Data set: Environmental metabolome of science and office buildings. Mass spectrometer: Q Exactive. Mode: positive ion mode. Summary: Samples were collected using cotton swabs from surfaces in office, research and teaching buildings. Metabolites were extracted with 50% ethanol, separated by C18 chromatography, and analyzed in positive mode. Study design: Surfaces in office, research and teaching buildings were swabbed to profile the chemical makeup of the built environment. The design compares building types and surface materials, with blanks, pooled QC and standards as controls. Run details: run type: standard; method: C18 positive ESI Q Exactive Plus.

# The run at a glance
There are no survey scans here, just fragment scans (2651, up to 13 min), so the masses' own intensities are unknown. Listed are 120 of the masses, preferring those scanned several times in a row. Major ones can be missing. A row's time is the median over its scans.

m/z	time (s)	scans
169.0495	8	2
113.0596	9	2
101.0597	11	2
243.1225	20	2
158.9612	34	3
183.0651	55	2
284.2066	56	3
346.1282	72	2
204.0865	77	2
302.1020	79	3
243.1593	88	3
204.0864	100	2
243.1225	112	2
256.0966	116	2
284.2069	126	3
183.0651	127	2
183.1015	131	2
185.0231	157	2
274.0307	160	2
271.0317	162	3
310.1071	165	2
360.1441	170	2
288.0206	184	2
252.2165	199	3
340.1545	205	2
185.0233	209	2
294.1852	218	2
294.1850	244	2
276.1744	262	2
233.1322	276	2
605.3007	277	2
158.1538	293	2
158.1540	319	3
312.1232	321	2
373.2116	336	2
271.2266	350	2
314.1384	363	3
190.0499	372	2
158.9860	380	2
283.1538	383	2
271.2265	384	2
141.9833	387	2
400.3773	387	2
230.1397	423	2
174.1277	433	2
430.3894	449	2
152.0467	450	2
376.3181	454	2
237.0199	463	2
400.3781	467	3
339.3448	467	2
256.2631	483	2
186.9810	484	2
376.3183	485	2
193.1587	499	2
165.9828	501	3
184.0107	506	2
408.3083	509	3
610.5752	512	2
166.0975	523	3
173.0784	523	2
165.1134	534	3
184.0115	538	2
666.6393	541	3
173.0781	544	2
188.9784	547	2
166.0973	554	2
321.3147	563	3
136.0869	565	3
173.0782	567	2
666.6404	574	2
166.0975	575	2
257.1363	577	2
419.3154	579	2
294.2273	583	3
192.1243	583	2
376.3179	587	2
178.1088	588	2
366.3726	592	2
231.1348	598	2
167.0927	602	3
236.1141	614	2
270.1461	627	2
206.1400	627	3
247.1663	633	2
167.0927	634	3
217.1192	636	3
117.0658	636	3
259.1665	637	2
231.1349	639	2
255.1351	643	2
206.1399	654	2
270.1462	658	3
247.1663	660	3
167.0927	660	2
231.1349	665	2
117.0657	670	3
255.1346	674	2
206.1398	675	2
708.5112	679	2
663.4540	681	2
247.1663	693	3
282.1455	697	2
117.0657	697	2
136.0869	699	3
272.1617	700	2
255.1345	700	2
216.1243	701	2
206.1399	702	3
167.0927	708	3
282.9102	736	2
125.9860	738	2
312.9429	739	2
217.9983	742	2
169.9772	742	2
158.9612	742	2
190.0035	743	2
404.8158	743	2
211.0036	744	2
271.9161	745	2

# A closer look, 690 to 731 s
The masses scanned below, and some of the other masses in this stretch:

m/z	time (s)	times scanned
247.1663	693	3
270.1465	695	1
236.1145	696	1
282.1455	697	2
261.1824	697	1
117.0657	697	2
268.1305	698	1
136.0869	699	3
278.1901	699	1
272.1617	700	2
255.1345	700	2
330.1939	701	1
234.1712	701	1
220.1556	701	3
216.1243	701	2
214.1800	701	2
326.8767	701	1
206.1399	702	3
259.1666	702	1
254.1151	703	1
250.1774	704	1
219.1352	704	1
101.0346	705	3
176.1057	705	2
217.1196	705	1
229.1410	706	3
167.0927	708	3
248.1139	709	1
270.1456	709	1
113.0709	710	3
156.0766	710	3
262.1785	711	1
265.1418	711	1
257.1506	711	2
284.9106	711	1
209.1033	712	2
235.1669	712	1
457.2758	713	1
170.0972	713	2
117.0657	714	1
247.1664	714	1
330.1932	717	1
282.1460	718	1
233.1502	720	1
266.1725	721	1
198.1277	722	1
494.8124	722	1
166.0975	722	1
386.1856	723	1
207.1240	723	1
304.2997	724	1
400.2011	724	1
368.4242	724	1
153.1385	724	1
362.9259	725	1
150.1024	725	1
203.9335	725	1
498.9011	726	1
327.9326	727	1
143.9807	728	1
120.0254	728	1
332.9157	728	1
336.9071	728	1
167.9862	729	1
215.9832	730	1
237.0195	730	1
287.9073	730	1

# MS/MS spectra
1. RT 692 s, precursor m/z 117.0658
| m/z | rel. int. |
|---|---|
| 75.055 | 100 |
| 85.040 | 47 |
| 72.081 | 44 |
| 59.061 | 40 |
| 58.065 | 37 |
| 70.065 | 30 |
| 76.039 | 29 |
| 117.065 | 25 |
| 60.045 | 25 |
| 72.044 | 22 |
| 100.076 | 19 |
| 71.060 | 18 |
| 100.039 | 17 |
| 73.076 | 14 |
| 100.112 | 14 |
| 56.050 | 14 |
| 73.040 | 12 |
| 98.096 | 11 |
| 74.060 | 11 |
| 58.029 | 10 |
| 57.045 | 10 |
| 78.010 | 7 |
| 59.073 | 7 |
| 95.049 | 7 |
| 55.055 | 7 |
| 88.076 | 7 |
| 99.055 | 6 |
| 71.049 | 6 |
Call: C4H9N2O2+; most likely C4H8N2O2 as [M+H]+. No structure assigned. Confidence 0.88.
Annotated peaks:
  56.050 C3H6N+ (CH3NO2 lost)
  57.045 C2H5N2+ (C2H4O2 lost)
  58.029 C2H4NO+ (C2H5NO lost)
  58.065 C3H8N+ (CHNO2 lost)
  59.061 C2H7N2+ (C2H2O2 lost)
  60.045 C2H6NO+ (C2H3NO lost)
  71.060 C3H7N2+ (CH2O2 lost)
  72.044 C3H6NO+ (CH3NO lost)
  73.040 C2H5N2O+ (C2H4O lost)
  73.076 C3H9N2+ (CO2 lost)
  74.060 C3H8NO+ (HNCO lost)
  75.055 C2H7N2O+ (C2H2O lost)
  76.039 C2H6NO2+ (C2H3N lost)
  85.040 C3H5N2O+ (CH4O lost)
  99.055 C4H7N2O+ (H2O lost)
  100.039 C4H6NO2+ (NH3 lost)
  117.065 C4H9N2O2+ (precursor)
Chance of each structure for C4H8N2O2 [M+H]+:
  CC(=O)NNC(C)=O 0.13
  N-Acetylglycinamide, CC(=O)NCC(N)=O 0.04
  other 0.83

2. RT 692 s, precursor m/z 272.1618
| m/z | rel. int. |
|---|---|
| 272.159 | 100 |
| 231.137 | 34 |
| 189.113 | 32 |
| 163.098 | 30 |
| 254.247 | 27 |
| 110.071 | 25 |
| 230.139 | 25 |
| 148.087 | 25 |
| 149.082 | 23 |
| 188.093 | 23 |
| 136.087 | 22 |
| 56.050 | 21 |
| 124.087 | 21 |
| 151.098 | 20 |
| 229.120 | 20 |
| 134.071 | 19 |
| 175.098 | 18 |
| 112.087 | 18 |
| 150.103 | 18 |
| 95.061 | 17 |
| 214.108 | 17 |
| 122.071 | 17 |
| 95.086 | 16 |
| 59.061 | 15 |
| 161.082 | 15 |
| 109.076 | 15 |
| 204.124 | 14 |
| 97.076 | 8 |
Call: Low-mass fragments fit 163.098 C8H11N4+, 161.082 C8H9N4+, 151.098 C7H11N4+, 150.103 C8H12N3+, 149.082 C7H9N4+, 136.087 C7H10N3+, 124.087 C6H10N3+, 122.071 C6H8N3+, 112.087 C5H10N3+, 110.071 C5H8N3+, 109.076 C6H9N2+, 97.076 C5H9N2+, 95.086 C7H11+, 95.061 C5H7N2+, 59.061 C2H7N2+, 56.050 C3H6N+.

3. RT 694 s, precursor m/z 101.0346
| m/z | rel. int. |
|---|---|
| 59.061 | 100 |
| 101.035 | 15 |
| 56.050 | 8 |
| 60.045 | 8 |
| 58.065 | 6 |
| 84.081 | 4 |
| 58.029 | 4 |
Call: C3H5N2O2+; most likely C3H4N2O2 as [M+H]+. No structure assigned. Some main peaks are unassigned, so the spectrum may be mixed.

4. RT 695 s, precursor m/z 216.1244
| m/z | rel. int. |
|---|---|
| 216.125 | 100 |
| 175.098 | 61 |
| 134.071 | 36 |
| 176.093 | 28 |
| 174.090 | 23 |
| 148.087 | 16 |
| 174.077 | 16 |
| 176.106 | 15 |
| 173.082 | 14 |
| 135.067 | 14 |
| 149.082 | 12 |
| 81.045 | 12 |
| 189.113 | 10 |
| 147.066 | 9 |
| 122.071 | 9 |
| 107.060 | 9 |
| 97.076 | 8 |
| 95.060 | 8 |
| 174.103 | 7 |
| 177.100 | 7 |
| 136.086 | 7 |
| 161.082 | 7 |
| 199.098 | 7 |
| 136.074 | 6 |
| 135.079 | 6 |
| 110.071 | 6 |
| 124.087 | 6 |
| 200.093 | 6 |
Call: Ion formula C11H14N5+; adduct and structure open. A better scan would help confirm this. Confidence 0.94.
Annotated peaks:
  81.045 C4H5N2+
  95.060 C5H7N2+
  97.076 C5H9N2+
  107.060 C6H7N2+
  110.071 C5H8N3+
  122.071 C6H8N3+ (C5H6N2 lost)
  124.087 C6H10N3+ (C5H4N2 lost)
  134.071 C7H8N3+ (C4H6N2 lost)
  135.067 C6H7N4+ (C5H7N lost)
  135.079 C7H9N3+•
  136.086 C7H10N3+ (C4H4N2 lost)
  147.066 C7H7N4+ (C4H7N lost)
  148.087 C8H10N3+ (C3H4N2 lost)
  149.082 C7H9N4+ (C4H5N lost)
  161.082 C8H9N4+ (C3H5N lost)
  173.082 C9H9N4+ (C2H5N lost)
  174.077 C8H8N5+ (C3H6 lost)
  174.090 C9H10N4+•
  174.103 C10H12N3+ (CH2N2 lost)
  175.098 C9H11N4+ (C2H3N lost)
  176.093 C8H10N5+ (C3H4 lost)
  176.106 C9H12N4+•
  189.113 C10H13N4+ (HCN lost)
  199.098 C11H11N4+ (NH3 lost)
  200.093 C10H10N5+ (CH4 lost)
  216.125 C11H14N5+ (precursor)

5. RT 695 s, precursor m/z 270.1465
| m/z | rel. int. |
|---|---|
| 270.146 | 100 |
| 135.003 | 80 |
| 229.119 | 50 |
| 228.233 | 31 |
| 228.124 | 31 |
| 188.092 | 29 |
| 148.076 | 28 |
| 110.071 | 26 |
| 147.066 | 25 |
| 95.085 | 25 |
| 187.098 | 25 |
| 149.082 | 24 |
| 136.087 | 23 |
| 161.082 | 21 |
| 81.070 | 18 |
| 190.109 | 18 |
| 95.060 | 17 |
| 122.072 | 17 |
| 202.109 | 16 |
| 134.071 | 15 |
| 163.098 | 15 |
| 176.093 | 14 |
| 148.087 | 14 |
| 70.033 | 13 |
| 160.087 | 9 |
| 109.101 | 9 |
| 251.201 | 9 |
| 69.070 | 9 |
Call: Low-mass fragments fit 163.098 C8H11N4+, 161.082 C8H9N4+, 149.082 C7H9N4+, 148.087 C8H10N3+, 147.066 C7H7N4+, 136.087 C7H10N3+, 134.071 C7H8N3+, 122.072 C6H8N3+, 110.071 C5H8N3+, 109.101 C8H13+, 95.085 C7H11+, 95.060 C5H7N2+, 81.070 C6H9+, 69.070 C5H9+.

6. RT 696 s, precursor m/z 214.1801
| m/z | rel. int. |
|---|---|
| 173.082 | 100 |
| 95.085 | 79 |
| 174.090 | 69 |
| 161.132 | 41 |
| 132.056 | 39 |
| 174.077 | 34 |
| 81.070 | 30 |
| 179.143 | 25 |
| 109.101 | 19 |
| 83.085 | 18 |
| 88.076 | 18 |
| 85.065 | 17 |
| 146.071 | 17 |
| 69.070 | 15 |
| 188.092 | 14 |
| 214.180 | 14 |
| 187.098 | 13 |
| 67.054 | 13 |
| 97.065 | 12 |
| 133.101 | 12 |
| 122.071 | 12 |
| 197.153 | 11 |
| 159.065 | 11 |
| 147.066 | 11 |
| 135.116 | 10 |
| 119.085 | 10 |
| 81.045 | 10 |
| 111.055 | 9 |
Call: C12H24NO2+; most likely C12H20O2 as [M+NH4]+. No structure assigned.

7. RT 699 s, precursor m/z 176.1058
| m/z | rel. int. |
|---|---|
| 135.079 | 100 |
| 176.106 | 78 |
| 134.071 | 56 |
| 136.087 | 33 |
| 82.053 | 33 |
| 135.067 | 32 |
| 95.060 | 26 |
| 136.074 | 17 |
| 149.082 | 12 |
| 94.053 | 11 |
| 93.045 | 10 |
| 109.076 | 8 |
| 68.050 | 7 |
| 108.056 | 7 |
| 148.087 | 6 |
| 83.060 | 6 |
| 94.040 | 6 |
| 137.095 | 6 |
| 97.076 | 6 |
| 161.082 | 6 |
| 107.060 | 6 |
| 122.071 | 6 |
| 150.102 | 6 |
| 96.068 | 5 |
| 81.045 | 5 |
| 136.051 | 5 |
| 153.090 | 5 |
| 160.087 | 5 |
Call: Low-mass fragments fit 161.082 C8H9N4+, 160.087 C9H10N3+, 149.082 C7H9N4+, 148.087 C8H10N3+, 136.087 C7H10N3+, 135.067 C6H7N4+, 134.071 C7H8N3+, 122.071 C6H8N3+, 109.076 C6H9N2+, 108.056 C5H6N3+, 107.060 C6H7N2+, 68.050 C4H6N+.

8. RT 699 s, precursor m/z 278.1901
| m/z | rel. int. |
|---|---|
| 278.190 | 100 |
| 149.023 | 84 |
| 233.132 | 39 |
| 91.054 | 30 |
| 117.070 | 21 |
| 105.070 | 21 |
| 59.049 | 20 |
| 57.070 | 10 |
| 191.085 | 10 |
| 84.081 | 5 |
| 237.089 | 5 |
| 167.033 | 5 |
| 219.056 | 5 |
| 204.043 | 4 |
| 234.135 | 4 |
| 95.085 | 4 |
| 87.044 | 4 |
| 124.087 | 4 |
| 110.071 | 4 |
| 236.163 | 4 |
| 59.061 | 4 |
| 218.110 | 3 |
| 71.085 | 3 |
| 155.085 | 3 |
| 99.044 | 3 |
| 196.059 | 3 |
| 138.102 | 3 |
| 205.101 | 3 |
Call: Ion formula C20H24N+; adduct and structure open. Confidence 1.00. Likely class: Dibenzocycloheptenes.
Annotated peaks:
  57.070 C4H9+
  84.081 C5H10N+
  91.054 C7H7+
  95.085 C7H11+
  105.070 C8H9+
  117.070 C9H9+
  191.085 C15H11+ (C5H13N lost)
  233.132 C18H17+ (C2H7N lost)
  278.190 C20H24N+ (precursor)

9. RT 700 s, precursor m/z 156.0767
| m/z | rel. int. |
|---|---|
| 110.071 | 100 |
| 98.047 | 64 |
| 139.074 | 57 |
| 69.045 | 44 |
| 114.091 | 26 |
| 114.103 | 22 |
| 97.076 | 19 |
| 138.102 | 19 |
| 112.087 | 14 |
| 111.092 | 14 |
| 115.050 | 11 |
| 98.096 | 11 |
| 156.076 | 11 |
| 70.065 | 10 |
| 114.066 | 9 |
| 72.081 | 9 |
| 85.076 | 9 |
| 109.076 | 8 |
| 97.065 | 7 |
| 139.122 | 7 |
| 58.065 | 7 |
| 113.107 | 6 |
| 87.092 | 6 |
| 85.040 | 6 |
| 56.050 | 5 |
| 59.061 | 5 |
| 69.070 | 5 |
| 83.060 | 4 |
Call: Likely histidine, NC(Cc1c[nH]cn1)C(=O)O (C6H9N3O2, [M+H]+). Confidence 0.76.
Annotated peaks:
  56.050 C3H6N+
  58.065 C3H8N+ (C3H2N2O2 lost)
  59.061 C2H7N2+ (C4H3NO2 lost)
  69.045 C3H5N2+ (C3H5NO2 lost)
  69.070 C5H9+ (CHN3O2 lost)
  70.065 C4H8N+ (C2H2N2O2 lost)
  72.081 C4H10N+ (C2N2O2 lost)
  83.060 C4H7N2+ (C2H3NO2 lost)
  85.040 C3H5N2O+ (C3H5NO lost)
  85.076 C4H9N2+ (C2HNO2 lost)
  97.076 C5H9N2+ (CHNO2 lost)
  110.071 C5H8N3+ histidine immonium
  112.087 C5H10N3+ (CO2 lost)
  114.066 C4H8N3O+ (C2H2O lost)
  115.050 C4H7N2O2+ (C2H3N lost)
  139.074 C6H9N3O+•
  156.076 C6H10N3O2+ (precursor)
Chance of each structure for C6H9N3O2 [M+H]+:
  histidine, NC(Cc1c[nH]cn1)C(=O)O 0.76
  other 0.24

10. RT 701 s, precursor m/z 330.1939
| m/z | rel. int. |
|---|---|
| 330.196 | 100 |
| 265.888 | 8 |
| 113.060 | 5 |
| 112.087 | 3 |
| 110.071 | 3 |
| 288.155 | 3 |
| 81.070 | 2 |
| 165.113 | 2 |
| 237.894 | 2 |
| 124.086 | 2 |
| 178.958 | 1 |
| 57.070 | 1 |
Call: Low-mass fragments fit 165.113 C8H13N4+, 113.060 C6H9O2+, 112.087 C5H10N3+, 110.071 C5H8N3+, 81.070 C6H9+, 57.070 C4H9+.

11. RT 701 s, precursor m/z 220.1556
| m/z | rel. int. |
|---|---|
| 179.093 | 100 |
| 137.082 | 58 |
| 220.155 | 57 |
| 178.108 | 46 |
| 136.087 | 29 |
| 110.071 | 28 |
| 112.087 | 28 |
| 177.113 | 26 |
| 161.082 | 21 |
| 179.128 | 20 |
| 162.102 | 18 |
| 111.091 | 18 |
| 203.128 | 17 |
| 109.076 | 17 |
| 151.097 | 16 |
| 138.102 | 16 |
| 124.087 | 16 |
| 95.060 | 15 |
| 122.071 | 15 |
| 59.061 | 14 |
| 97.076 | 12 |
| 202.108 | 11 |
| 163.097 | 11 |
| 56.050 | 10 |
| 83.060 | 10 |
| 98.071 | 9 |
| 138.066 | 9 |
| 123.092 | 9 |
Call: Best ion formula, uncertain: C11H18N5+. Confidence 0.52.
Annotated peaks:
  56.050 C3H6N+
  59.061 C2H7N2+
  83.060 C4H7N2+
  95.060 C5H7N2+
  97.076 C5H9N2+
  98.071 C4H8N3+
  109.076 C6H9N2+
  110.071 C5H8N3+
  111.091 C6H11N2+
  112.087 C5H10N3+
  122.071 C6H8N3+ (C5H10N2 lost)
  123.092 C7H11N2+ (C4H7N3 lost)
  124.087 C6H10N3+ (C5H8N2 lost)
  136.087 C7H10N3+ (C4H8N2 lost)
  137.082 C6H9N4+ (C5H9N lost)
  138.102 C7H12N3+ (C4H6N2 lost)
  151.097 C7H11N4+ (C4H7N lost)
  161.082 C8H9N4+ (C3H9N lost)
  162.102 C9H12N3+ (C2H6N2 lost)
  163.097 C8H11N4+ (C3H7N lost)
  178.108 C8H12N5+ (C3H6 lost)
  203.128 C11H15N4+ (NH3 lost)
  220.155 C11H18N5+ (precursor)

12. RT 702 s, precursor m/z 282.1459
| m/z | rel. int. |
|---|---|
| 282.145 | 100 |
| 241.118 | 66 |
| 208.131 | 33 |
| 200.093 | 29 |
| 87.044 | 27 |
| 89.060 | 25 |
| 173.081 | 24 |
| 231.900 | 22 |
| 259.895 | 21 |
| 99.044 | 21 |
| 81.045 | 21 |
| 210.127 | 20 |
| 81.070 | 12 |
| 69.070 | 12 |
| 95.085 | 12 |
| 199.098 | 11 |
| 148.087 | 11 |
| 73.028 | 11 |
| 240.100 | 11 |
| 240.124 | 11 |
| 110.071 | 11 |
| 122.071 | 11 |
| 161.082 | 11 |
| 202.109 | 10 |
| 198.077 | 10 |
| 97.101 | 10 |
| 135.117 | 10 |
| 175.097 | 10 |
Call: Low-mass fragments fit 161.082 C8H9N4+, 148.087 C8H10N3+, 135.117 C10H15+, 122.071 C6H8N3+, 110.071 C5H8N3+, 99.044 C5H7O2+, 97.101 C7H13+, 95.085 C7H11+, 89.060 C4H9O2+, 87.044 C4H7O2+, 81.070 C6H9+, 81.045 C4H5N2+, 73.028 C3H5O2+, 69.070 C5H9+.

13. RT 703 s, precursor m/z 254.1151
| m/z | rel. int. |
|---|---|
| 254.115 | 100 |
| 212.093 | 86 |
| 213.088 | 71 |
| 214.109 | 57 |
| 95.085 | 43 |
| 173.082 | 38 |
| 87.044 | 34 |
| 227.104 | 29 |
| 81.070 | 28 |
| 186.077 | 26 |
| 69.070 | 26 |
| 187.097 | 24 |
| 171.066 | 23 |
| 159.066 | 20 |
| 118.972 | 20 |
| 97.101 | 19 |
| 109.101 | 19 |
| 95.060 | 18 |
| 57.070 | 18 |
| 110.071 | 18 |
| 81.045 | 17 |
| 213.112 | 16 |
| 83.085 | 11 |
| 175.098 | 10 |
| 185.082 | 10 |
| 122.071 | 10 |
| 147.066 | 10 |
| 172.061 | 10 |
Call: Formula candidates: C12H12N7+, score 0.09. Neutral losses: HCN to 227.104. Low-mass fragments fit 172.061 C8H6N5+, 171.066 C8H11O4+, 159.066 C8H7N4+, 147.066 C7H7N4+, 122.071 C6H8N3+, 110.071 C5H8N3+, 109.101 C8H13+, 97.101 C7H13+, 95.085 C7H11+, 95.060 C5H7N2+, 87.044 C4H7O2+, 83.085 C6H11+, 81.070 C6H9+, 81.045 C4H5N2+, 69.070 C5H9+, 57.070 C4H9+.

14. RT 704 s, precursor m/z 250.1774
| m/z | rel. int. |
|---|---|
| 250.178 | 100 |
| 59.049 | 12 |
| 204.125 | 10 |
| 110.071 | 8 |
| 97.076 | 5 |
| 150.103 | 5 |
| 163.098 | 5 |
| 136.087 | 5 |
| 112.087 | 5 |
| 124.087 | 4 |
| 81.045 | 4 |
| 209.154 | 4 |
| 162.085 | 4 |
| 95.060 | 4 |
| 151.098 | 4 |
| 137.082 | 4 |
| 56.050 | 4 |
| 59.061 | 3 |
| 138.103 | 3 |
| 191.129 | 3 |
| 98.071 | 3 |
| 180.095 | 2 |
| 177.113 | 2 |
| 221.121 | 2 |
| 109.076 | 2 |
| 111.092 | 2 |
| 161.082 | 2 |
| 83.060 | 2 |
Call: Ion formula C13H25NNaO2+; adduct and structure open. Another ion of the same compound would help confirm this.

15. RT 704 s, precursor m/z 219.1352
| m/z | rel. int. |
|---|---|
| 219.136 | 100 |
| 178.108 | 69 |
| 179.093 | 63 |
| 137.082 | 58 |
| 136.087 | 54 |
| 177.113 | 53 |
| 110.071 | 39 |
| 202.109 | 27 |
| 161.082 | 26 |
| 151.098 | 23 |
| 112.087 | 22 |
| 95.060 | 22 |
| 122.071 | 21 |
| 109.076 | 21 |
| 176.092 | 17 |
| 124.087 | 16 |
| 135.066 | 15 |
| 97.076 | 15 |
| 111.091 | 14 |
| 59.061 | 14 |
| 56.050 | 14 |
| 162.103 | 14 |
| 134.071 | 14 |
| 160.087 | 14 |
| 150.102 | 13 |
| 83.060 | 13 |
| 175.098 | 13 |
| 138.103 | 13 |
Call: Ion formula C10H15N6+; adduct and structure open. Confidence 0.97.
Annotated peaks:
  56.050 C3H6N+
  59.061 C2H7N2+
  83.060 C4H7N2+
  95.060 C5H7N2+
  97.076 C5H9N2+
  109.076 C6H9N2+
  110.071 C5H8N3+
  111.091 C6H11N2+
  112.087 C5H10N3+
  122.071 C6H8N3+ (C4H7N3 lost)
  124.087 C6H10N3+ (C4H5N3 lost)
  134.071 C7H8N3+ (C3H7N3 lost)
  135.066 C6H7N4+ (C4H8N2 lost)
  136.087 C7H10N3+ (C3H5N3 lost)
  137.082 C6H9N4+ (C4H6N2 lost)
  138.103 C7H12N3+ (C3H3N3 lost)
  150.102 C8H12N3+ (C2H3N3 lost)
  151.098 C7H11N4+ (C3H4N2 lost)
  160.087 C9H10N3+ (CH5N3 lost)
  161.082 C8H9N4+ (C2H6N2 lost)
  162.103 C9H12N3+ (CH3N3 lost)
  175.098 C9H11N4+ (CH4N2 lost)
  178.108 C8H12N5+ (C2H3N lost)
  202.109 C10H12N5+ (NH3 lost)
  219.136 C10H15N6+ (precursor)

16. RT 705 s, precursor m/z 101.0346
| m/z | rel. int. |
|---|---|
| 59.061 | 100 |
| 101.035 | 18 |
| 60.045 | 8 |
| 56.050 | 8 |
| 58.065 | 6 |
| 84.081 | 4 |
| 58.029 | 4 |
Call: C3H5N2O2+; most likely C3H4N2O2 as [M+H]+. No structure assigned. Some main peaks are unassigned, so the spectrum may be mixed.

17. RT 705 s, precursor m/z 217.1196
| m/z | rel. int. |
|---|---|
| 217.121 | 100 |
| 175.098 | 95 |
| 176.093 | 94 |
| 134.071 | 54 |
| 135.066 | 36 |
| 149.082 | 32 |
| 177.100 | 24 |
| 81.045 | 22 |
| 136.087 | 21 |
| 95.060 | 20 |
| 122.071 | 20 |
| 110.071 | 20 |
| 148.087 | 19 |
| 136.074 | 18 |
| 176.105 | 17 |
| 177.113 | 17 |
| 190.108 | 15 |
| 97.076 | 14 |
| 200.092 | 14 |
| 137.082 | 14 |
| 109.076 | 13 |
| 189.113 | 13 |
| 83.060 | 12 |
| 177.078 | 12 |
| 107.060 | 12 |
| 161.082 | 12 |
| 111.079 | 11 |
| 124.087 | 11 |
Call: Best ion formula, uncertain: C10H13N6+. Confidence 0.74.
Annotated peaks:
  81.045 C4H5N2+
  83.060 C4H7N2+
  95.060 C5H7N2+
  97.076 C5H9N2+
  107.060 C6H7N2+
  109.076 C6H9N2+
  110.071 C5H8N3+
  122.071 C6H8N3+ (C4H5N3 lost)
  124.087 C6H10N3+ (C4H3N3 lost)
  134.071 C7H8N3+ (C3H5N3 lost)
  135.066 C6H7N4+ (C4H6N2 lost)
  136.074 C6H8N4+•
  136.087 C7H10N3+ (C3H3N3 lost)
  137.082 C6H9N4+ (C4H4N2 lost)
  148.087 C8H10N3+ (C2H3N3 lost)
  149.082 C7H9N4+ (C3H4N2 lost)
  161.082 C8H9N4+ (C2H4N2 lost)
  175.098 C9H11N4+ (CH2N2 lost)
  176.093 C8H10N5+ (C2H3N lost)
  176.105 C9H12N4+•
  177.100 C8H11N5+•
  190.108 C9H12N5+ (HCN lost)
  200.092 C10H10N5+ (NH3 lost)
  217.121 C10H13N6+ (precursor)

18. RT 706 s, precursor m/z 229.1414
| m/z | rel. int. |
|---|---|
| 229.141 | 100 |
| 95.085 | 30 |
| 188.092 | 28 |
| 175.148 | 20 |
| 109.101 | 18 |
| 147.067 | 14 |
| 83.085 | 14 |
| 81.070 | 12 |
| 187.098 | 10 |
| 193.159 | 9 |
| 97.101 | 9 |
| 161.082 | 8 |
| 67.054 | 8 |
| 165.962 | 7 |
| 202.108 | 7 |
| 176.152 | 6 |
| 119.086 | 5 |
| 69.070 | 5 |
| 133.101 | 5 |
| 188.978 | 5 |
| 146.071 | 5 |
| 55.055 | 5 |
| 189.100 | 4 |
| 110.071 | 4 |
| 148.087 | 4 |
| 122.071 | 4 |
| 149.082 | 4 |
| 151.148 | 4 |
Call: Low-mass fragments fit 151.148 C11H19+, 149.082 C7H9N4+, 148.087 C8H10N3+, 122.071 C6H8N3+, 110.071 C5H8N3+, 109.101 C8H13+, 95.085 C7H11+, 83.085 C6H11+.

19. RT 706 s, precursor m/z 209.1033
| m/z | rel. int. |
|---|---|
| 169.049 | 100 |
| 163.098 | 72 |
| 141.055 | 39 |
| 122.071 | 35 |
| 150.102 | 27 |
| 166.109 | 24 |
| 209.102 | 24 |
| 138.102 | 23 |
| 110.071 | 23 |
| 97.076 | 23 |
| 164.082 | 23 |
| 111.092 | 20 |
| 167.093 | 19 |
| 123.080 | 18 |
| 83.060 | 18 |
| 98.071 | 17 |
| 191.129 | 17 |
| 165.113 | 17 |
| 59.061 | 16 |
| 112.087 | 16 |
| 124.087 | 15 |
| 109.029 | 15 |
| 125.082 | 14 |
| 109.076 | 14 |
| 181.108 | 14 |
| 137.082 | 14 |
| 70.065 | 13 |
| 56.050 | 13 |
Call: Best ion formula, uncertain: C9H13N4O2+. A better scan would help confirm this. Confidence 0.76.
Annotated peaks:
  56.050 C3H6N+
  59.061 C2H7N2+
  70.065 C4H8N+
  83.060 C4H7N2+
  97.076 C5H9N2+
  98.071 C4H8N3+
  109.029 C6H5O2+
  109.076 C6H9N2+
  110.071 C5H8N3+ (C4H5NO2 lost)
  111.092 C6H11N2+ (C3H2N2O2 lost)
  112.087 C5H10N3+ (C4H3NO2 lost)
  122.071 C6H8N3+ (C3H5NO2 lost)
  124.087 C6H10N3+ (C3H3NO2 lost)
  125.082 C5H9N4+ (C4H4O2 lost)
  137.082 C6H9N4+ (C3H4O2 lost)
  138.102 C7H12N3+ (C2HNO2 lost)
  150.102 C8H12N3+ (CHNO2 lost)
  163.098 C8H11N4+ (CH2O2 lost)
  164.082 C8H10N3O+ (CH3NO lost)
  165.113 C8H13N4+ (CO2 lost)
  167.093 C7H11N4O+ (C2H2O lost)
  181.108 C8H13N4O+ (CO lost)
  209.102 C9H13N4O2+ (precursor)

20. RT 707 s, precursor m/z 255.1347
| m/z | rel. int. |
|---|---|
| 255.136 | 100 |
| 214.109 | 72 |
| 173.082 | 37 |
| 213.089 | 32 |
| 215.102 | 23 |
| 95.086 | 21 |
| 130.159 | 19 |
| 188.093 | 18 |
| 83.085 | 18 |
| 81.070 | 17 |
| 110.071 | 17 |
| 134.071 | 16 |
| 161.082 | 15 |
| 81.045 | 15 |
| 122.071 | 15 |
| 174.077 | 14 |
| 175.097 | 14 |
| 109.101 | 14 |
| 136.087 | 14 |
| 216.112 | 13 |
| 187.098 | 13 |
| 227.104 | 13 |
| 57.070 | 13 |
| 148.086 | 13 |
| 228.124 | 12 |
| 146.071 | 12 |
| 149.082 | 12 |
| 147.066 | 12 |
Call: Neutral losses: HCN to 228.124, C2H4 to 227.104. Low-mass fragments fit 174.077 C8H8N5+, 173.082 C9H9N4+, 161.082 C8H9N4+, 149.082 C7H9N4+, 148.086 C8H10N3+, 147.066 C7H7N4+, 146.071 C8H8N3+, 136.087 C7H10N3+, 134.071 C7H8N3+, 122.071 C6H8N3+, 110.071 C5H8N3+, 109.101 C8H13+, 95.086 C7H11+, 83.085 C6H11+, 81.070 C6H9+, 81.045 C4H5N2+, 57.070 C4H9+.

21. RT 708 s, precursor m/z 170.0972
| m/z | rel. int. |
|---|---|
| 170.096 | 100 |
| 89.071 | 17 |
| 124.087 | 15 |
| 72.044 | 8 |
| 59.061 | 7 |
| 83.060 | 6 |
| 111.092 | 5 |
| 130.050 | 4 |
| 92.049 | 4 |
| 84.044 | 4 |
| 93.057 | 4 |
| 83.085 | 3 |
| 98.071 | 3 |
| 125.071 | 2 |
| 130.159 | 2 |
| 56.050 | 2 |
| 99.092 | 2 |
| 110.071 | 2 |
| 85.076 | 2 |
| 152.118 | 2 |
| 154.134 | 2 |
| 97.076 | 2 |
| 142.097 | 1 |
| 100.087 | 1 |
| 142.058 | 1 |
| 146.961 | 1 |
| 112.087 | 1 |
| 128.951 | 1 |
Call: Neutral losses: C6H6 to 92.049. Low-mass fragments fit 92.049 C6H6N+.

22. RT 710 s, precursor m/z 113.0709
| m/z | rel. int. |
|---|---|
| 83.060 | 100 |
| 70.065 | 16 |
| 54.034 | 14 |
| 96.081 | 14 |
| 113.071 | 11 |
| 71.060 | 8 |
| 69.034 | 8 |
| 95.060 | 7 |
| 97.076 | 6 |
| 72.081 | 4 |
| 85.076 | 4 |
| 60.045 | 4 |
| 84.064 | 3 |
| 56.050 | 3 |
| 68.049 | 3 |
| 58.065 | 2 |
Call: C5H9N2O+; most likely C5H8N2O as [M+H]+. No structure assigned. Confidence 0.76.
Annotated peaks:
  54.034 C3H4N+ (C2H5NO lost)
  69.034 C4H5O+ (CH4N2 lost)
  70.065 C4H8N+ (HNCO lost)
  71.060 C3H7N2+ (C2H2O lost)
  83.060 C4H7N2+ (CH2O lost)
  95.060 C5H7N2+ (H2O lost)
  113.071 C5H9N2O+ (precursor)

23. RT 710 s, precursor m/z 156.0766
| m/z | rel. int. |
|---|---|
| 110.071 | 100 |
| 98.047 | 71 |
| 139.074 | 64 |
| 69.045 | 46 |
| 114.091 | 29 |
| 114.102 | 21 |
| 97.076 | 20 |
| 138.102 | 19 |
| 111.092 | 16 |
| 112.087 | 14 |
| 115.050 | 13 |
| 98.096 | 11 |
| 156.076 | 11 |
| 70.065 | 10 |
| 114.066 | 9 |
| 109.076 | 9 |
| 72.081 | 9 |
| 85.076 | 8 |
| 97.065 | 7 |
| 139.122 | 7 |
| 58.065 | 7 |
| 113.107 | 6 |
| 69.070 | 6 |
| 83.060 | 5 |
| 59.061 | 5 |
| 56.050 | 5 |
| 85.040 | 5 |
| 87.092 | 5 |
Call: Likely histidine, NC(Cc1c[nH]cn1)C(=O)O (C6H9N3O2, [M+H]+). Confidence 0.76.
Annotated peaks:
  56.050 C3H6N+
  58.065 C3H8N+ (C3H2N2O2 lost)
  59.061 C2H7N2+ (C4H3NO2 lost)
  69.045 C3H5N2+ (C3H5NO2 lost)
  69.070 C5H9+ (CHN3O2 lost)
  70.065 C4H8N+ (C2H2N2O2 lost)
  72.081 C4H10N+ (C2N2O2 lost)
  83.060 C4H7N2+ (C2H3NO2 lost)
  85.040 C3H5N2O+ (C3H5NO lost)
  85.076 C4H9N2+ (C2HNO2 lost)
  97.076 C5H9N2+ (CHNO2 lost)
  110.071 C5H8N3+ histidine immonium
  112.087 C5H10N3+ (CO2 lost)
  114.066 C4H8N3O+ (C2H2O lost)
  115.050 C4H7N2O2+ (C2H3N lost)
  139.074 C6H9N3O+•
  156.076 C6H10N3O2+ (precursor)
Chance of each structure for C6H9N3O2 [M+H]+:
  histidine, NC(Cc1c[nH]cn1)C(=O)O 0.76
  other 0.24

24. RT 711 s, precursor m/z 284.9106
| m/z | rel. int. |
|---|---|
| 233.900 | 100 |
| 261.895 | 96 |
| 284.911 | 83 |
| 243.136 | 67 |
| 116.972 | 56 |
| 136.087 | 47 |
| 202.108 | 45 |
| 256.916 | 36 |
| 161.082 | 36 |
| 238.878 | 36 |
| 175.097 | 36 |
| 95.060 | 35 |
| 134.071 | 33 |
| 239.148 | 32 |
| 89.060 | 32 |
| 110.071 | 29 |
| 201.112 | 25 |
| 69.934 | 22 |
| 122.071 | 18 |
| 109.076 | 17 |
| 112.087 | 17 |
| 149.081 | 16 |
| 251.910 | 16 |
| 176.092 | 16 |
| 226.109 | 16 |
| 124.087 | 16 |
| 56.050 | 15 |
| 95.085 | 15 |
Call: Reads as inorganic or metal-containing ion. A better scan would help confirm this. Confidence 0.78.

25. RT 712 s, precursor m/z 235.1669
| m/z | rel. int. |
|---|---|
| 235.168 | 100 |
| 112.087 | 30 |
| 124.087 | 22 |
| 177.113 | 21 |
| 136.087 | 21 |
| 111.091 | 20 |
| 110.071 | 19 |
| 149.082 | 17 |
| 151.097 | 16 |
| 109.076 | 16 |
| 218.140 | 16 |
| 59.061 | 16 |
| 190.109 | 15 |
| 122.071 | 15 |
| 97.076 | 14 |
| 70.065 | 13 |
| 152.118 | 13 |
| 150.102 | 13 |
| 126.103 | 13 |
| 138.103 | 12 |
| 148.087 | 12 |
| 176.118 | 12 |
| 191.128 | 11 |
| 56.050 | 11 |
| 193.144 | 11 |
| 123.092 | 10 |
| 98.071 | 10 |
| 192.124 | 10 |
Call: Formula candidates: C11H19N6+, score 0.59. If C11H19N6+: assigned ions: 218.140 C11H16N5+, 193.144 C10H17N4+, 192.124 C9H14N5+, 191.128 C10H15N4+, 190.109 C9H12N5+, 176.118 C10H14N3+, 152.118 C8H14N3+, 151.097 C7H11N4+, 150.102 C8H12N3+, 149.082 C7H9N4+, 148.087 C8H10N3+, 138.103 C7H12N3+, 136.087 C7H10N3+, 126.103 C6H12N3+, 124.087 C6H10N3+, 123.092 C7H11N2+, 122.071 C6H8N3+, 112.087 C5H10N3+, 111.091 C6H11N2+, 110.071 C5H8N3+, 109.076 C6H9N2+, 98.071 C4H8N3+, 97.076 C5H9N2+, 70.065 C4H8N+, 59.061 C2H7N2+, 56.050 C3H6N+. Neutral losses: NH3 to 218.140, C2H7N to 190.109.

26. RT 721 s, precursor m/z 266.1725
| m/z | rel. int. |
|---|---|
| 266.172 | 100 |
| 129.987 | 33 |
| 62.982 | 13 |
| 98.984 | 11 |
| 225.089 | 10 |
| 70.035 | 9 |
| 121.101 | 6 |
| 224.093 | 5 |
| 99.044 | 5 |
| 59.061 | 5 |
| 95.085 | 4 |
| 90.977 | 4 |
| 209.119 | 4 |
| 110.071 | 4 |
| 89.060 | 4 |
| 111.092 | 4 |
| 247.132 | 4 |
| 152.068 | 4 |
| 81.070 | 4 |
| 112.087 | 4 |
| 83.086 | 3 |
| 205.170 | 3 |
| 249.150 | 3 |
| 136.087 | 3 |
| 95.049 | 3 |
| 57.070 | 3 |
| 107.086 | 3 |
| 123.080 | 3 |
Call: Ion formula C13H25NNaO3+; adduct and structure open. Another ion of the same compound would help confirm this.

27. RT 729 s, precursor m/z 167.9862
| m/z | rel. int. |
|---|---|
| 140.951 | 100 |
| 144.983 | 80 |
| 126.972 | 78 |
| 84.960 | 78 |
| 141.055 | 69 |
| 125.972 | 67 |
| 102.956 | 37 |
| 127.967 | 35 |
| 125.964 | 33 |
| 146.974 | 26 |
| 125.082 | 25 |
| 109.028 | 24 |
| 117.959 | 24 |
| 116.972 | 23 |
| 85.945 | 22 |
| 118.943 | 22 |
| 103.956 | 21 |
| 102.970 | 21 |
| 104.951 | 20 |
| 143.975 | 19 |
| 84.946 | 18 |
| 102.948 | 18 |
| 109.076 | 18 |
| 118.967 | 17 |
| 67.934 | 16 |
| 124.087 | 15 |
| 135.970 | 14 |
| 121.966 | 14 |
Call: Reads as inorganic or metal-containing ion. Confidence 0.80.

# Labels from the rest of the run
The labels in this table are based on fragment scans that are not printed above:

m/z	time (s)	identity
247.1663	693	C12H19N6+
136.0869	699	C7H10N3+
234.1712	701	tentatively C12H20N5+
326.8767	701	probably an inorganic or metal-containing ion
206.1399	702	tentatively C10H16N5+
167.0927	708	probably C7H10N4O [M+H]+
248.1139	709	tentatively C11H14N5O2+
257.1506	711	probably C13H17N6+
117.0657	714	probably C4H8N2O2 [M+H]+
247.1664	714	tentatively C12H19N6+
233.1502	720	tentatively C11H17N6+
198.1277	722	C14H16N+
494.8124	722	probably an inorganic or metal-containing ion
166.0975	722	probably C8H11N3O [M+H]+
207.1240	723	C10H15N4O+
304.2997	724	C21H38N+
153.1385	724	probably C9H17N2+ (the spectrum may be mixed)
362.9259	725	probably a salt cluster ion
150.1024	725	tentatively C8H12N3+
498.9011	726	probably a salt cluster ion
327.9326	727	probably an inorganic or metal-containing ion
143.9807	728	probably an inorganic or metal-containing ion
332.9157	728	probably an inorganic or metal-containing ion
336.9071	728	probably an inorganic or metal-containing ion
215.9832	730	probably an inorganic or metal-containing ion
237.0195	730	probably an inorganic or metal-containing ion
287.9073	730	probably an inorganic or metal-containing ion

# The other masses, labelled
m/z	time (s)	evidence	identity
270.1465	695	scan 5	unassigned
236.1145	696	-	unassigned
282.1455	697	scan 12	unassigned
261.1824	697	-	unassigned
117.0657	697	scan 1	probably C4H8N2O2 [M+H]+
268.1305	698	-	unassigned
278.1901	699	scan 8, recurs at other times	C20H24N+ (perhaps background, or a peak's tail)
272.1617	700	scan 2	unassigned
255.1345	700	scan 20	unassigned
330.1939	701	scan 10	unassigned
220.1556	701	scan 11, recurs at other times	tentatively C11H18N5+ (perhaps background, or a peak's tail)
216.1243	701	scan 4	probably C11H14N5+
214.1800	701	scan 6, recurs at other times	probably C12H20O2 [M+NH4]+ (perhaps background, or a peak's tail)
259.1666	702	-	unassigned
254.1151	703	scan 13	unassigned
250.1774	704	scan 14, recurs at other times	probably C13H25NNaO2+ (perhaps background, or a peak's tail)
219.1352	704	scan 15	C10H15N6+
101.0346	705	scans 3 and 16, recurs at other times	probably C3H4N2O2 [M+H]+ (the spectrum may be mixed) (perhaps background, or a peak's tail)
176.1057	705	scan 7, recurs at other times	unassigned (perhaps background, or a peak's tail)
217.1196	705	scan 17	tentatively C10H13N6+
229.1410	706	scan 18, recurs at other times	unassigned (perhaps background, or a peak's tail)
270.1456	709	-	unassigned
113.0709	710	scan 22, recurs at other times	probably C5H8N2O [M+H]+ (perhaps background, or a peak's tail)
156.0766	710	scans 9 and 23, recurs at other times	likely histidine, C6H9N3O2 [M+H]+ (perhaps background, or a peak's tail)
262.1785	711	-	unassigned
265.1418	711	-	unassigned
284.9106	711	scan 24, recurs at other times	probably an inorganic or metal-containing ion (perhaps background, or a peak's tail)
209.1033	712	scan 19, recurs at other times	tentatively C9H13N4O2+ (perhaps background, or a peak's tail)
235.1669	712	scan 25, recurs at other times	unassigned (perhaps background, or a peak's tail)
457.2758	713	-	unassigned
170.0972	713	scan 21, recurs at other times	unassigned (perhaps background, or a peak's tail)
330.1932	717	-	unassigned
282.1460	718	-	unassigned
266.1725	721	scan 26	probably C13H25NNaO3+
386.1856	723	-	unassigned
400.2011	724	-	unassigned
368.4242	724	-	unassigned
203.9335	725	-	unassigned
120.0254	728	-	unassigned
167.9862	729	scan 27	probably an inorganic or metal-containing ion